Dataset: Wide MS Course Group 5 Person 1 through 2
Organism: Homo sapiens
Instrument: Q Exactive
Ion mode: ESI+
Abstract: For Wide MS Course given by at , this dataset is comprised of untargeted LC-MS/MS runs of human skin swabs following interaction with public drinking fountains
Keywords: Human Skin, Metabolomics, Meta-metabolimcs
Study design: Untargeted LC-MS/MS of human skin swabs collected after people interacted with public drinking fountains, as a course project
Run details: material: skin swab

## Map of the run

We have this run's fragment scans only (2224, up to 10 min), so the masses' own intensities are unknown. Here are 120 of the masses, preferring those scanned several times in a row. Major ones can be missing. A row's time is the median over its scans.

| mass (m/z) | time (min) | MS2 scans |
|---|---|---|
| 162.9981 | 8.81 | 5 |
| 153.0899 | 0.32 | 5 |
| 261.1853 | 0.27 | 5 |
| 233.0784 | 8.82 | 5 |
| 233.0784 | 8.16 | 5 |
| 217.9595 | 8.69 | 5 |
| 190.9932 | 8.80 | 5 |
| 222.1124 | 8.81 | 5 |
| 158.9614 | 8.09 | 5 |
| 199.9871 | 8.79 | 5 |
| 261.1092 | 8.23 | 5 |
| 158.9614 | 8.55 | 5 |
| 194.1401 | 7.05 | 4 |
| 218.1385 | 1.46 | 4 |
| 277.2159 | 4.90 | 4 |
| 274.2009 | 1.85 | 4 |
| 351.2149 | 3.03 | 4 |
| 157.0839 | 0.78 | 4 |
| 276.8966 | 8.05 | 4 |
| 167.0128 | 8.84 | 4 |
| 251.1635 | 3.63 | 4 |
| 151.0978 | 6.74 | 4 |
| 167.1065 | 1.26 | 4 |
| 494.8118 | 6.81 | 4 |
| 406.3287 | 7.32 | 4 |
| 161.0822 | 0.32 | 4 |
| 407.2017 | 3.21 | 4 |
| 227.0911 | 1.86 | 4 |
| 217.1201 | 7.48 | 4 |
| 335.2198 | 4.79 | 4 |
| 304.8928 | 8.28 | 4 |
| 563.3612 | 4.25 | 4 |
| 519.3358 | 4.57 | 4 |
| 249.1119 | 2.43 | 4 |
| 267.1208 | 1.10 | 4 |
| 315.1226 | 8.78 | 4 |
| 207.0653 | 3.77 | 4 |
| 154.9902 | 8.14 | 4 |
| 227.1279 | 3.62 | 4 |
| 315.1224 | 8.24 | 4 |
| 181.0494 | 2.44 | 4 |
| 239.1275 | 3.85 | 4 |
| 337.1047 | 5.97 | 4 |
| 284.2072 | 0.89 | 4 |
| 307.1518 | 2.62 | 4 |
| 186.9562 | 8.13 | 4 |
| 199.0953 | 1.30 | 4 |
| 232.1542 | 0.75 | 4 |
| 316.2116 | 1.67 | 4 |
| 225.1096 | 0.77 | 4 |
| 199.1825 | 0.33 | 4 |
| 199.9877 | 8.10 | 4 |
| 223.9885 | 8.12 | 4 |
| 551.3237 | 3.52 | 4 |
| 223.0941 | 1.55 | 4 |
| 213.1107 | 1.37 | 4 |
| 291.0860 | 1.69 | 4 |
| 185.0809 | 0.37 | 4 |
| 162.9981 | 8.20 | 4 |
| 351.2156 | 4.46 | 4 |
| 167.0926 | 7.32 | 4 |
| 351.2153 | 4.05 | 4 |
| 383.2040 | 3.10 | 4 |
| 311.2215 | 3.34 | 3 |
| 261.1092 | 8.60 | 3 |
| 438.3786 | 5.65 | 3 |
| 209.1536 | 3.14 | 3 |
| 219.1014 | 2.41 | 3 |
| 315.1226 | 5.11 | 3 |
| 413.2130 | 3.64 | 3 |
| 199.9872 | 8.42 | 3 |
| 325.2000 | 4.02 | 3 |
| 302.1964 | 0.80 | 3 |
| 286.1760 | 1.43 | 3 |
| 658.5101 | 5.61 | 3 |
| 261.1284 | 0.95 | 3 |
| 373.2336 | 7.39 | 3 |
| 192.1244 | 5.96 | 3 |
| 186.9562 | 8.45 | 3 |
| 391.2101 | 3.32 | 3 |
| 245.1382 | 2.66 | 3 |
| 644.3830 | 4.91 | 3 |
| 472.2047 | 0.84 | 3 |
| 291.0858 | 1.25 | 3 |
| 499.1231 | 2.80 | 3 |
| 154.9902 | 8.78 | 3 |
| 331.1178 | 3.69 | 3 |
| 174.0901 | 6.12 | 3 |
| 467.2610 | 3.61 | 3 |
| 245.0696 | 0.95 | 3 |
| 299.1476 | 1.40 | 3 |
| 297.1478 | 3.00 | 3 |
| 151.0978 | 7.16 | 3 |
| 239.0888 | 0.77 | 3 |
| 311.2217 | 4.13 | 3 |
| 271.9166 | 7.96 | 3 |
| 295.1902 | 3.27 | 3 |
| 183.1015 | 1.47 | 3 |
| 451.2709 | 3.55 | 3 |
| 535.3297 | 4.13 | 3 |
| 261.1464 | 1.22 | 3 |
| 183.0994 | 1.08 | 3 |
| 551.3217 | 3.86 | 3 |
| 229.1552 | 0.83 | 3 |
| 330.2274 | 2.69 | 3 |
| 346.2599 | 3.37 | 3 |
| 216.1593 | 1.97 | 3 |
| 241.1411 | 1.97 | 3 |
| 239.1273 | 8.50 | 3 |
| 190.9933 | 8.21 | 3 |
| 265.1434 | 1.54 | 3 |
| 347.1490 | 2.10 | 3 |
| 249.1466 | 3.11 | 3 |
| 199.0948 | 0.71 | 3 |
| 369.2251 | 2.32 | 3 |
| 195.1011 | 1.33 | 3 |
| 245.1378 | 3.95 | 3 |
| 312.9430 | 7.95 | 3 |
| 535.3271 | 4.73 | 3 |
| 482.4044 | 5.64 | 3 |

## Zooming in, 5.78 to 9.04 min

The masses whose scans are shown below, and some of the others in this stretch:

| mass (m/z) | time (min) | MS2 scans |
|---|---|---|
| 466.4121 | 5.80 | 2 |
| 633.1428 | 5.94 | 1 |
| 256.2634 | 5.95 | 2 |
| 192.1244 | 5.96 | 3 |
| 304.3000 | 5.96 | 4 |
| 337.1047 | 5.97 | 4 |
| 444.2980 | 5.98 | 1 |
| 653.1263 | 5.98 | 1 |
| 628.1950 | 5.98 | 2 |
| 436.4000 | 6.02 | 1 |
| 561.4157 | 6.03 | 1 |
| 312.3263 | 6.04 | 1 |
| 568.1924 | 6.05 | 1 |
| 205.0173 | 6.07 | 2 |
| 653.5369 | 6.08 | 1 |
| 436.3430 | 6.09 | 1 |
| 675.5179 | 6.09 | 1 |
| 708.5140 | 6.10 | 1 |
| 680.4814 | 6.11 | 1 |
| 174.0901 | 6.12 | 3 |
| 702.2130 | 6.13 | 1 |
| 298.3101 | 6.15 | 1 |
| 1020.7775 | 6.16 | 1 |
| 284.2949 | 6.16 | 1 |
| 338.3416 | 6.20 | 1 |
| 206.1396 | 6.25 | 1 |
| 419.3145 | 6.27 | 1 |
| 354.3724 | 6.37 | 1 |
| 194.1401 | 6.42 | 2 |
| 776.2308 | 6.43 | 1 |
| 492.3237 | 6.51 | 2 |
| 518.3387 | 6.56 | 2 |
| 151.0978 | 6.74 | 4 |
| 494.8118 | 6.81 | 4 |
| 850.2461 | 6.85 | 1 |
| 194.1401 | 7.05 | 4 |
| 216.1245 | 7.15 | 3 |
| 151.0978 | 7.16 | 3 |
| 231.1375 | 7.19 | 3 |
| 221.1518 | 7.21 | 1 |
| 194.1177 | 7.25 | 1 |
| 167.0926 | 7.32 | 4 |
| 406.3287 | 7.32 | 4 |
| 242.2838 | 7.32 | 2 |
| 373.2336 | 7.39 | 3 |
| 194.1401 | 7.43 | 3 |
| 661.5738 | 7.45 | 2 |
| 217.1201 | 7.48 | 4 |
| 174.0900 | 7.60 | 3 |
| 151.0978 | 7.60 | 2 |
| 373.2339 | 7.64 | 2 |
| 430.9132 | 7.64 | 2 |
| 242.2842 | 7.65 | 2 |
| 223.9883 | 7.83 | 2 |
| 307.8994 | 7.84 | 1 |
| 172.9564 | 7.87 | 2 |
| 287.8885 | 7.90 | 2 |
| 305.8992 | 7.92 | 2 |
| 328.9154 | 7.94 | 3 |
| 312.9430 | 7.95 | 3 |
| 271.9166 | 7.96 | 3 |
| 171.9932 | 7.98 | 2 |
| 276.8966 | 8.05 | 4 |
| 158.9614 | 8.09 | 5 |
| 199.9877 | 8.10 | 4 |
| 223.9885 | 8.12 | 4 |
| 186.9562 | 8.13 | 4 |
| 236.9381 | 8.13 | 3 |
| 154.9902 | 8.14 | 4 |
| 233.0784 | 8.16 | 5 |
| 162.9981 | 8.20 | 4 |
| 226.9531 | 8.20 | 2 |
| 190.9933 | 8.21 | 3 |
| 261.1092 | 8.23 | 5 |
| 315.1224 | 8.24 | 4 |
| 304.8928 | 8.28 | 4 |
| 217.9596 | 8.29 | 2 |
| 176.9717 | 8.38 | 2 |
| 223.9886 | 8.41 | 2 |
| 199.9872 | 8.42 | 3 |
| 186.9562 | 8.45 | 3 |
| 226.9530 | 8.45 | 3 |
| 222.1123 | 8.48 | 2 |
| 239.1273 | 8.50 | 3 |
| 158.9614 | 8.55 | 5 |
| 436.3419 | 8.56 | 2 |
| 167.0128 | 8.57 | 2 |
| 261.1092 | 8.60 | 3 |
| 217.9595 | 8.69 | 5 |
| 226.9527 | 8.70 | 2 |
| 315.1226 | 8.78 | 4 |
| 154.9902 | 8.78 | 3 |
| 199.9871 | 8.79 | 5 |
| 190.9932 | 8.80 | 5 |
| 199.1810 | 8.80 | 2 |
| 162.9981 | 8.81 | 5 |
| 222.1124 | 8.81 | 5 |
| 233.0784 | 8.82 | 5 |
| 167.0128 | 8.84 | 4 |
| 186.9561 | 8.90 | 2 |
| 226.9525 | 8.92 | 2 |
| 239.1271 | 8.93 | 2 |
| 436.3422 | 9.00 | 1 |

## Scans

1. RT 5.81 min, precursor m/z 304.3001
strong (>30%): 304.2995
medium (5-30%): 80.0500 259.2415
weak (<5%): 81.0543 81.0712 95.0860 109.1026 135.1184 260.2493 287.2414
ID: [M]+ of C21H38N; a weak lead is Cetylpyridinium, CCCCCCCCCCCCCCCC[n+]1ccccc1 or something close to it. Estimated probability 0.60.
Candidates for C21H38N [M]+, with the chance of each:
Cetylpyridinium, CCCCCCCCCCCCCCCC[n+]1ccccc1 (0.39)
1-hexadecan-7-ylpyridin-1-ium, CCCCCCCCCC(CCCCCC)[n+]1ccccc1 (0.04)
1-hexadecan-3-ylpyridin-1-ium, CCCCCCCCCCCCCC(CC)[n+]1ccccc1 (0.04)
1-[(4S)-4-methylpentadecyl]pyridin-1-ium, CCCCCCCCCCCC(C)CCC[n+]1ccccc1 (0.03)
other (0.50)
Annotated peaks:
80.0500: C5H6N+
95.0860: C7H11+
259.2415: C19H31+ loss of C2H7N
304.2995: C21H38N+ precursor

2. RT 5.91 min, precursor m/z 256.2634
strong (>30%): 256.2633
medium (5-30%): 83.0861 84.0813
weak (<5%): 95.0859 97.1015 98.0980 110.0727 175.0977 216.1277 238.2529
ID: Likely formula C16H33NO ([M+H]+, ion C16H34NO+). Estimated probability 0.89.
Annotated peaks:
83.0861: C6H11+
84.0813: C5H10N+
95.0859: C7H11+
97.1015: C7H13+
238.2529: C16H32N+ loss of H2O
256.2633: C16H34NO+ precursor

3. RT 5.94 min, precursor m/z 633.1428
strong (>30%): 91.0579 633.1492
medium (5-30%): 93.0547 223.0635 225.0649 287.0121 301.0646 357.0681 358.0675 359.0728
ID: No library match. No confident formula. Small ions: 93.0547 C3H9O3+.

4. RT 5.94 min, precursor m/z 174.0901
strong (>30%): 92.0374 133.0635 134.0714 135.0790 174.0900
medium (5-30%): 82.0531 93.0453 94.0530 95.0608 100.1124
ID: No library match. No confident formula. Small ions: 134.0714 C7H8N3+.

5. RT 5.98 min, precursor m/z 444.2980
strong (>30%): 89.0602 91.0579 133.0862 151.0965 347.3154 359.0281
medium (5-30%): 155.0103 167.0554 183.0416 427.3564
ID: [M+NH4]+ of C20H42O7S; a weak lead is 2-[2-(2-tetradecoxyethoxy)ethoxy]ethyl hydrogen sulfate, CCCCCCCCCCCCCCOCCOCCOCCOS(=O)(=O)O or something close to it. Estimated probability 0.53.
Annotated peaks:
89.0602: C4H9O2+
91.0579: C4H11S+
133.0862: C6H13O3+
151.0965: C6H15O4+
167.0554: C5H11O6+
347.3154: C20H43O4+ loss of H3NO3S

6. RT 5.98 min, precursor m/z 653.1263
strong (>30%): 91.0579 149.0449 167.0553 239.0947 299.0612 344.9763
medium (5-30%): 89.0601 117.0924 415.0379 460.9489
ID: Reads as siloxane background ion. Estimated probability 0.95.

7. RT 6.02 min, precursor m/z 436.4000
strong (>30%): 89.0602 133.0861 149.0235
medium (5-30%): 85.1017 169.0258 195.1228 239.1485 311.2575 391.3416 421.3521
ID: [M+NH4]+ of C24H50O5; a weak lead is 2-[2-[2-(2-hexadecoxyethoxy)ethoxy]ethoxy]ethanol, CCCCCCCCCCCCCCCCOCCOCCOCCOCCO or something close to it. Estimated probability 0.51.
Candidates for C24H50O5 [M+NH4]+, with the chance of each:
2-[2-[2-(2-hexadecoxyethoxy)ethoxy]ethoxy]ethanol, CCCCCCCCCCCCCCCCOCCOCCOCCOCCO (0.45)
other (0.55)
Annotated peaks:
85.1017: C6H13+
195.1228: C8H19O5+
391.3416: C22H47O5+ loss of C2H7N

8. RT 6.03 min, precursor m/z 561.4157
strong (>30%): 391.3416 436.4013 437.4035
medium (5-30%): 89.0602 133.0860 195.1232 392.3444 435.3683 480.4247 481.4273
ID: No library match. No confident formula. Small ions: 133.0860 C6H13O3+, 89.0602 C4H9O2+. Possible markers: 89.0602 (polyethylene glycol unit).

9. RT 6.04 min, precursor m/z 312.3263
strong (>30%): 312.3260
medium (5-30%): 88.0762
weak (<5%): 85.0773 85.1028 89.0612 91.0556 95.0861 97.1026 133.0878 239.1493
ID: Likely formula C20H41NO ([M+H]+, ion C20H42NO+).

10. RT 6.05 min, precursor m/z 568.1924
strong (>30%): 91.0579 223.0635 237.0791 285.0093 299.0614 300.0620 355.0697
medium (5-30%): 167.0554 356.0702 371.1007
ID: Reads as siloxane background ion. Estimated probability 0.95.

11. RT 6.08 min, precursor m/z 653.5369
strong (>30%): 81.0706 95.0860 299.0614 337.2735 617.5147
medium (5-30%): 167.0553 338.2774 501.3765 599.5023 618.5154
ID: Best ion formula, uncertain: C39H73O7+. A better scan would help confirm this.

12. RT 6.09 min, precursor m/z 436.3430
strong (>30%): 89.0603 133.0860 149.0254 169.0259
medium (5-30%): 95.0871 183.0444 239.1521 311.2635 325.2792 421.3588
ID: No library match. No confident formula. Small ions: 133.0860 C6H13O3+, 89.0603 C4H9O2+. Possible markers: 133.0860 (polyethylene glycol unit), 89.0603 (polyethylene glycol unit).

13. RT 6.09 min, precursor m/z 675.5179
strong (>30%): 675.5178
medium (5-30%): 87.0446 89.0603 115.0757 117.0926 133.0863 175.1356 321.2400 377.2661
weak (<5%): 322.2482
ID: Best ion formula, uncertain: C39H72NaO7+.
Annotated peaks:
87.0446: C4H7O2+
115.0757: C6H11O2+
321.2400: C18H34NaO3+
377.2661: C21H38NaO4+
675.5178: C39H72NaO7+ precursor

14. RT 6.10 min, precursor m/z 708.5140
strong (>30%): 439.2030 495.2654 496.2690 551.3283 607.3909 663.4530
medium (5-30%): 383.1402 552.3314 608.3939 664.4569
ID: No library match. No confident formula.

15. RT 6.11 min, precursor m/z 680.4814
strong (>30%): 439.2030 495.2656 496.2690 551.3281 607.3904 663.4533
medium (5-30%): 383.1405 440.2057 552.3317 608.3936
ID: [M+NH4]+ of C42H63O4P, probably Tris(2,4-di-tert-butylphenyl)phosphate, CC(C)(C)c1ccc(OP(=O)(Oc2ccc(C(C)(C)C)cc2C(C)(C)C)Oc2ccc(C(C)(C)C)cc2C(C)(C)C)c(C(C)(C)C)c1. Estimated probability 0.83. Likely class: Organic phosphoric acids and derivatives.
Candidates for C42H63O4P [M+NH4]+, with the chance of each:
Tris(2,4-di-tert-butylphenyl)phosphate, CC(C)(C)c1ccc(OP(=O)(Oc2ccc(C(C)(C)C)cc2C(C)(C)C)Oc2ccc(C(C)(C)C)cc2C(C)(C)C)c(C(C)(C)C)c1 (0.83)
other (0.17)
Annotated peaks:
383.1405: C22H24O4P+
439.2030: C26H32O4P+
495.2656: C30H40O4P+
551.3281: C34H48O4P+
607.3904: C38H56O4P+ loss of C4H11N
663.4533: C42H64O4P+ loss of NH3

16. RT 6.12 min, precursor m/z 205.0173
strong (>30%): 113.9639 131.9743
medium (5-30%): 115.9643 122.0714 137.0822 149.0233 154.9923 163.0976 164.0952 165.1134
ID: Probably not a sample metabolite as such: iron adduct ion, FeC7H9N4+. A better scan would help confirm this. Estimated probability 0.75.

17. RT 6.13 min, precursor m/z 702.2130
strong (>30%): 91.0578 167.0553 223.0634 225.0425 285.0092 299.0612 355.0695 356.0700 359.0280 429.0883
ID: Reads as siloxane background ion. Estimated probability 0.95.

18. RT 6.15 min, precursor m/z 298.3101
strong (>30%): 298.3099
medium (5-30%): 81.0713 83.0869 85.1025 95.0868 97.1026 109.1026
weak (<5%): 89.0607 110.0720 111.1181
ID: Best ion formula, uncertain: C19H40NO+.

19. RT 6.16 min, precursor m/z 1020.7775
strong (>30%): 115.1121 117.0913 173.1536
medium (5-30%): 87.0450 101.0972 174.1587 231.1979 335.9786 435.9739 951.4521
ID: Best ion formula, uncertain: C52H110NO17+. Estimated probability 0.64.
Candidates for C52H106O17 [M+NH4]+, with the chance of each:
CCCCOCC(C)OCC(C)OCC(C)OCC(C)OCC(C)OCC(C)OCC(C)OCC(C)OCC(C)OCC(C)OCC(C)OCC(C)OCC(C)OCC(C)OCC(C)OCC(C)O (0.48)
other (0.52)
Annotated peaks:
87.0450: C4H7O2+
115.1121: C7H15O+
117.0913: C6H13O2+
173.1536: C10H21O2+

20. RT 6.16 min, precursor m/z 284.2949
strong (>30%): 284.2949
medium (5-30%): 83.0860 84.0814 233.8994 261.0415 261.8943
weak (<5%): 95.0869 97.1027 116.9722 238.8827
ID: Likely formula C18H37NO ([M+H]+, ion C18H38NO+).

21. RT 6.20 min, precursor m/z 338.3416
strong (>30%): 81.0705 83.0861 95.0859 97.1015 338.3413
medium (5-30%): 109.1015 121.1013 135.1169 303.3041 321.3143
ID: Likely formula C22H43NO ([M+H]+, ion C22H44NO+). Estimated probability 0.97. Likely class: Fatty Acyls.
Annotated peaks:
81.0705: C6H9+
83.0861: C6H11+
95.0859: C7H11+
97.1015: C7H13+
109.1015: C8H13+
135.1169: C10H15+
303.3041: C22H39+ loss of H2O + NH3
321.3143: C22H41O+ loss of NH3
338.3413: C22H44NO+ precursor

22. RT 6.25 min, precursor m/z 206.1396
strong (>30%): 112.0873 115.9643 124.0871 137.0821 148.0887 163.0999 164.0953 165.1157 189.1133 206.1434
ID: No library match. No confident formula. Mass differences fit NH3 to 189.1133. Small ions: 124.0871 C6H10N3+.

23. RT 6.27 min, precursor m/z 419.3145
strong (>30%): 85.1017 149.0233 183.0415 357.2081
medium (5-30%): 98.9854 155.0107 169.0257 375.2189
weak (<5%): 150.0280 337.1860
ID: [M+H]+ of C26H42O4; a weak lead is Diisononyl phthalate, CC(C)CCCCCCOC(=O)c1ccccc1C(=O)OCCCCCCC(C)C or something close to it. Estimated probability 0.54. Likely class: Benzene and substituted derivatives.
Annotated peaks:
85.1017: C6H13+
149.0233: C8H5O3+

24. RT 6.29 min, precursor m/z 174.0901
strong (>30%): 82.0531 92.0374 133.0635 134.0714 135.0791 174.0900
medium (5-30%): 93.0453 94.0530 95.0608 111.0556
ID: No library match. No confident formula. Small ions: 134.0714 C7H8N3+.

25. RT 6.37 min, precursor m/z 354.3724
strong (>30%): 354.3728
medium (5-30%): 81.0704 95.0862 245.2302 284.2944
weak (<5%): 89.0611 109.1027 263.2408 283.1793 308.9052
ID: Best ion formula, uncertain: C23H48NO+.

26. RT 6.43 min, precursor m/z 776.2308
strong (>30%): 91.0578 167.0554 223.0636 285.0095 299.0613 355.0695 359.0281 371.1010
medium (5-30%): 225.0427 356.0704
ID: Reads as siloxane background ion. Estimated probability 0.95.

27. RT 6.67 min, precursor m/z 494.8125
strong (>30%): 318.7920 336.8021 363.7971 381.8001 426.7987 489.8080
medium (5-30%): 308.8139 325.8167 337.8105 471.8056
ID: Reads as inorganic or metal-containing ion. Estimated probability 0.80.

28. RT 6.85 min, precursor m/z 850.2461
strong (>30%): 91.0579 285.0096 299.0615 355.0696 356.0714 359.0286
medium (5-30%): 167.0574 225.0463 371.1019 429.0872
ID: Reads as siloxane background ion. Estimated probability 0.95.

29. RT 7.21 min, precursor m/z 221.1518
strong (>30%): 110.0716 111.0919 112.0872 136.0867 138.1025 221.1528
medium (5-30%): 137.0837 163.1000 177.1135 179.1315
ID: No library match. Ranked ion formulas (unconfirmed): C10H17N6+, score 0.40. Small ions: 138.1025 C7H12N3+, 136.0867 C7H10N3+.

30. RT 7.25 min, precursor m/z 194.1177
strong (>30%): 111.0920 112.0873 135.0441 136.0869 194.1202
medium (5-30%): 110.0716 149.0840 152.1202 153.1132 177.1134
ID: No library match. No confident formula. Mass differences fit C3H9N to 135.0441. Small ions: 153.1132 C7H13N4+, 136.0869 C7H10N3+.

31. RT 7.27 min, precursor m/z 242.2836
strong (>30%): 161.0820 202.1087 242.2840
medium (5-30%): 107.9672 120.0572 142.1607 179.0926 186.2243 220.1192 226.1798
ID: Best ion formula, uncertain: C16H36N+. Some main peaks are unassigned, so the spectrum may be mixed.

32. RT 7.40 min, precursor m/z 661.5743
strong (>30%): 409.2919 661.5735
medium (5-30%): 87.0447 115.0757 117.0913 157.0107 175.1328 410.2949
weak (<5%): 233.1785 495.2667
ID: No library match. Ranked ion formulas (unconfirmed): C40H78NaO5+, score 0.10. Small ions: 117.0913 C6H13O2+, 115.0757 C6H11O2+, 87.0447 C4H7O2+.

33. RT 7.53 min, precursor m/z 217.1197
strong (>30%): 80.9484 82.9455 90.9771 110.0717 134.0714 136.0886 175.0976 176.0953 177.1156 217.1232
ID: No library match. No confident formula. Small ions: 134.0714 C7H8N3+.

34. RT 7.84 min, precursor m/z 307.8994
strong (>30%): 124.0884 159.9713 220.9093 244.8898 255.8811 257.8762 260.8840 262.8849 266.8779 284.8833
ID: Reads as inorganic or metal-containing ion. Estimated probability 0.80.

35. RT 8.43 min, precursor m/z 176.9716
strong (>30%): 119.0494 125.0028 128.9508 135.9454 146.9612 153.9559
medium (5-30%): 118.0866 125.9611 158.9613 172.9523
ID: Reads as inorganic or metal-containing ion. Estimated probability 0.80.

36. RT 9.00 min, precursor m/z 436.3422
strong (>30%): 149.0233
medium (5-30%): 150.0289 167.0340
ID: Likely formula C26H42O4 ([M+NH4]+, ion C26H46NO4+). Estimated probability 0.84. Likely class: Benzene and substituted derivatives.
Candidates for C26H42O4 [M+NH4]+, with the chance of each:
Dinonyl phthalate, CCCCCCCCCOC(=O)c1ccccc1C(=O)OCCCCCCCCC (0.10)
dinonan-2-yl benzene-1,3-dicarboxylate, CCCCCCCC(C)OC(=O)c1cccc(C(=O)OC(C)CCCCCCC)c1 (0.03)
Di(2,6-dimethyl-4-heptyl) phthalate, CC(C)CC(CC(C)C)OC(=O)c1ccccc1C(=O)OC(CC(C)C)CC(C)C (0.03)
other (0.84)
Annotated peaks:
149.0233: C8H5O3+
167.0340: C8H7O4+

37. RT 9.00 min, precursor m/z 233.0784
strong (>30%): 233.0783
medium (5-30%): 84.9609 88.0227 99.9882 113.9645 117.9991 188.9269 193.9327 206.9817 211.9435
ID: Composition C11H14NaO4+; not identified further. This ion alone may not settle the call.

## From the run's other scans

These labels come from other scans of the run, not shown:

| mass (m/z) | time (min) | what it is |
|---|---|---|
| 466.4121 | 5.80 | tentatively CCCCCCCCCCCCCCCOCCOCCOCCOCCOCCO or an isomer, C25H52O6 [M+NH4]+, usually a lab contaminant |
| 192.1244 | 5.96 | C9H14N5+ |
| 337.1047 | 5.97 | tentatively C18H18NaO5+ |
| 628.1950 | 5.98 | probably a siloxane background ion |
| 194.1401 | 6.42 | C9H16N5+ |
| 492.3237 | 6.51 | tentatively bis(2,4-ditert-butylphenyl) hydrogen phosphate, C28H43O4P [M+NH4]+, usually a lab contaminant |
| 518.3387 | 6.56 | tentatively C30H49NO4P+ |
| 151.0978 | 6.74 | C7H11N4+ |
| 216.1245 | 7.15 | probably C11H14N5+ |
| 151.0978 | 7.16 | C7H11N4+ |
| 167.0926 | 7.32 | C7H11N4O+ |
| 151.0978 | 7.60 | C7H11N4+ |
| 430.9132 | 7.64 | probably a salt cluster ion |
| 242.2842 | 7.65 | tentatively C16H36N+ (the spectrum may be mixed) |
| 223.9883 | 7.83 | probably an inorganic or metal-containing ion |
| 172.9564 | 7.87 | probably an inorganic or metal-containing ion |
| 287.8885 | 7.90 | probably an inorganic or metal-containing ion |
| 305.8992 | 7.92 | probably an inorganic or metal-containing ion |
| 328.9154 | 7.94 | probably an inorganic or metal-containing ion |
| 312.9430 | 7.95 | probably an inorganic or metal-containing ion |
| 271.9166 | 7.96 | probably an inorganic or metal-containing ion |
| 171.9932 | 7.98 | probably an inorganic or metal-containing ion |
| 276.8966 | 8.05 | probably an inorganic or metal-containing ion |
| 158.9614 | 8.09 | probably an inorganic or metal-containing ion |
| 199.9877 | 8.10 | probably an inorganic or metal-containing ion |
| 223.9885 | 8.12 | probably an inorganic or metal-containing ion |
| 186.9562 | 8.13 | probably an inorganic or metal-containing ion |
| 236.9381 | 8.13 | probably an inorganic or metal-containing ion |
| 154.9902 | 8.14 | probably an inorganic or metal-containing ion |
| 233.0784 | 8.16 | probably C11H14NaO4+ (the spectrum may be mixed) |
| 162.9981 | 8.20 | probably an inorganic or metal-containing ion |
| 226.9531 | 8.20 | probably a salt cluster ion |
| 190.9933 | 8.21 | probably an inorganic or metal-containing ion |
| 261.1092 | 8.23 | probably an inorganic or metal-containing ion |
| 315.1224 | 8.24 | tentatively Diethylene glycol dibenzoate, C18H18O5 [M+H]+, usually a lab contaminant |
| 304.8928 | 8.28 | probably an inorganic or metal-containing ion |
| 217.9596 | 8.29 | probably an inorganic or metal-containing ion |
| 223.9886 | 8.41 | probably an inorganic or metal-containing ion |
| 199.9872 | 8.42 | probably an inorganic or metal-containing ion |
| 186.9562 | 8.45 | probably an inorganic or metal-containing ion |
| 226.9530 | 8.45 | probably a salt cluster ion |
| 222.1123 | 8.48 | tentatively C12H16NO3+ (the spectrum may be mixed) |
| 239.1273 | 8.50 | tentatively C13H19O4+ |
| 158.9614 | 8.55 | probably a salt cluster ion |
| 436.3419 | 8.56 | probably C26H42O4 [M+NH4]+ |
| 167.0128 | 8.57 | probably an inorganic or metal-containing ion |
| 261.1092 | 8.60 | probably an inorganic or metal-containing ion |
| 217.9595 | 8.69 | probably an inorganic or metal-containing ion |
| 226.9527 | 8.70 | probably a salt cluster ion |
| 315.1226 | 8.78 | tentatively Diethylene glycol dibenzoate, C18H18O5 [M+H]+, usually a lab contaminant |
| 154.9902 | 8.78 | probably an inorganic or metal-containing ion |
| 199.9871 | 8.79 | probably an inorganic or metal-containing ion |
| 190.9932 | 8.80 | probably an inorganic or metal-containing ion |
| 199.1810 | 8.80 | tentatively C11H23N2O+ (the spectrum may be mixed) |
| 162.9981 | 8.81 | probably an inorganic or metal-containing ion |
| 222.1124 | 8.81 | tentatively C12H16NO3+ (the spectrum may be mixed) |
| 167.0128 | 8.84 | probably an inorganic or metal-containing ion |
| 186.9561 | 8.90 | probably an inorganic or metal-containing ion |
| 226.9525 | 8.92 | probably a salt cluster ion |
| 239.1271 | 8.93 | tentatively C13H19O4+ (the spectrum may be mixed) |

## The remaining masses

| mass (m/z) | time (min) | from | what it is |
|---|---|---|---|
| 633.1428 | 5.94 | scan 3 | no label |
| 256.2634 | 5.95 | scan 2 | probably C16H33NO [M+H]+ |
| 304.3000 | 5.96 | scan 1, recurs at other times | tentatively Cetylpyridinium or an isomer, C21H38N [M]+, usually a lab contaminant (perhaps background, or a peak's tail) |
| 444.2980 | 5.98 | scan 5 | tentatively 2-[2-(2-tetradecoxyethoxy)ethoxy]ethyl hydrogen sulfate or an isomer, C20H42O7S [M+NH4]+, usually a lab contaminant |
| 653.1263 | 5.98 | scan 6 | probably a siloxane background ion |
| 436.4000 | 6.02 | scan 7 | tentatively 2-[2-[2-(2-hexadecoxyethoxy)ethoxy]ethoxy]ethanol or an isomer, C24H50O5 [M+NH4]+, usually a lab contaminant |
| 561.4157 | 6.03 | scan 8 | no label |
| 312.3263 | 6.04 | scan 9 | probably C20H41NO [M+H]+ |
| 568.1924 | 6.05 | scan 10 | probably a siloxane background ion |
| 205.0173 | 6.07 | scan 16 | probably an iron adduct ion |
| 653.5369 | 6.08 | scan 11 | tentatively C39H73O7+ |
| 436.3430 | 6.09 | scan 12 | no label |
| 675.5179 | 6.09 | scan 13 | tentatively C39H72NaO7+ |
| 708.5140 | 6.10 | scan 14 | no label |
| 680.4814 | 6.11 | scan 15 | likely Tris(2,4-di-tert-butylphenyl)phosphate, C42H63O4P [M+NH4]+, usually a lab contaminant |
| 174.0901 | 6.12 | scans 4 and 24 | no label |
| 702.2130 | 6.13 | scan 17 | probably a siloxane background ion |
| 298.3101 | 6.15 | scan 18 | tentatively C19H40NO+ |
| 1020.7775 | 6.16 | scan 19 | tentatively C52H110NO17+ |
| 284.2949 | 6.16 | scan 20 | probably C18H37NO [M+H]+ |
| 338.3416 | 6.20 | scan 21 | probably C22H43NO [M+H]+ |
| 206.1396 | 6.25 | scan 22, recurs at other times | no label (perhaps background, or a peak's tail) |
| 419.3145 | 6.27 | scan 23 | tentatively Diisononyl phthalate or an isomer, C26H42O4 [M+H]+, usually a lab contaminant |
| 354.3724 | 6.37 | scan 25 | tentatively C23H48NO+ |
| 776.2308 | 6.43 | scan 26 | probably a siloxane background ion |
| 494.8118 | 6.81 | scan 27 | probably an inorganic or metal-containing ion |
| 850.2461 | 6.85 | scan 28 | probably a siloxane background ion |
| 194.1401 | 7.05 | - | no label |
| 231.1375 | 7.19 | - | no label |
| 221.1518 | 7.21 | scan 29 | no label |
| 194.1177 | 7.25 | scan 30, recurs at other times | no label (perhaps background, or a peak's tail) |
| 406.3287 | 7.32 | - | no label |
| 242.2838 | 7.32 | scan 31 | tentatively C16H36N+ (the spectrum may be mixed) |
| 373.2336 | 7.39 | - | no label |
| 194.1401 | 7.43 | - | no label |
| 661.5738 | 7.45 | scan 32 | no label |
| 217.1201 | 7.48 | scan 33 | no label |
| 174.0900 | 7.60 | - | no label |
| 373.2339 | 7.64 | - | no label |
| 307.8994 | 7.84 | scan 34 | probably an inorganic or metal-containing ion |
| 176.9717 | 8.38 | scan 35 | probably an inorganic or metal-containing ion |
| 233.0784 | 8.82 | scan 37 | probably C11H14NaO4+ |
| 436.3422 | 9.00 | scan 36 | probably C26H42O4 [M+NH4]+ |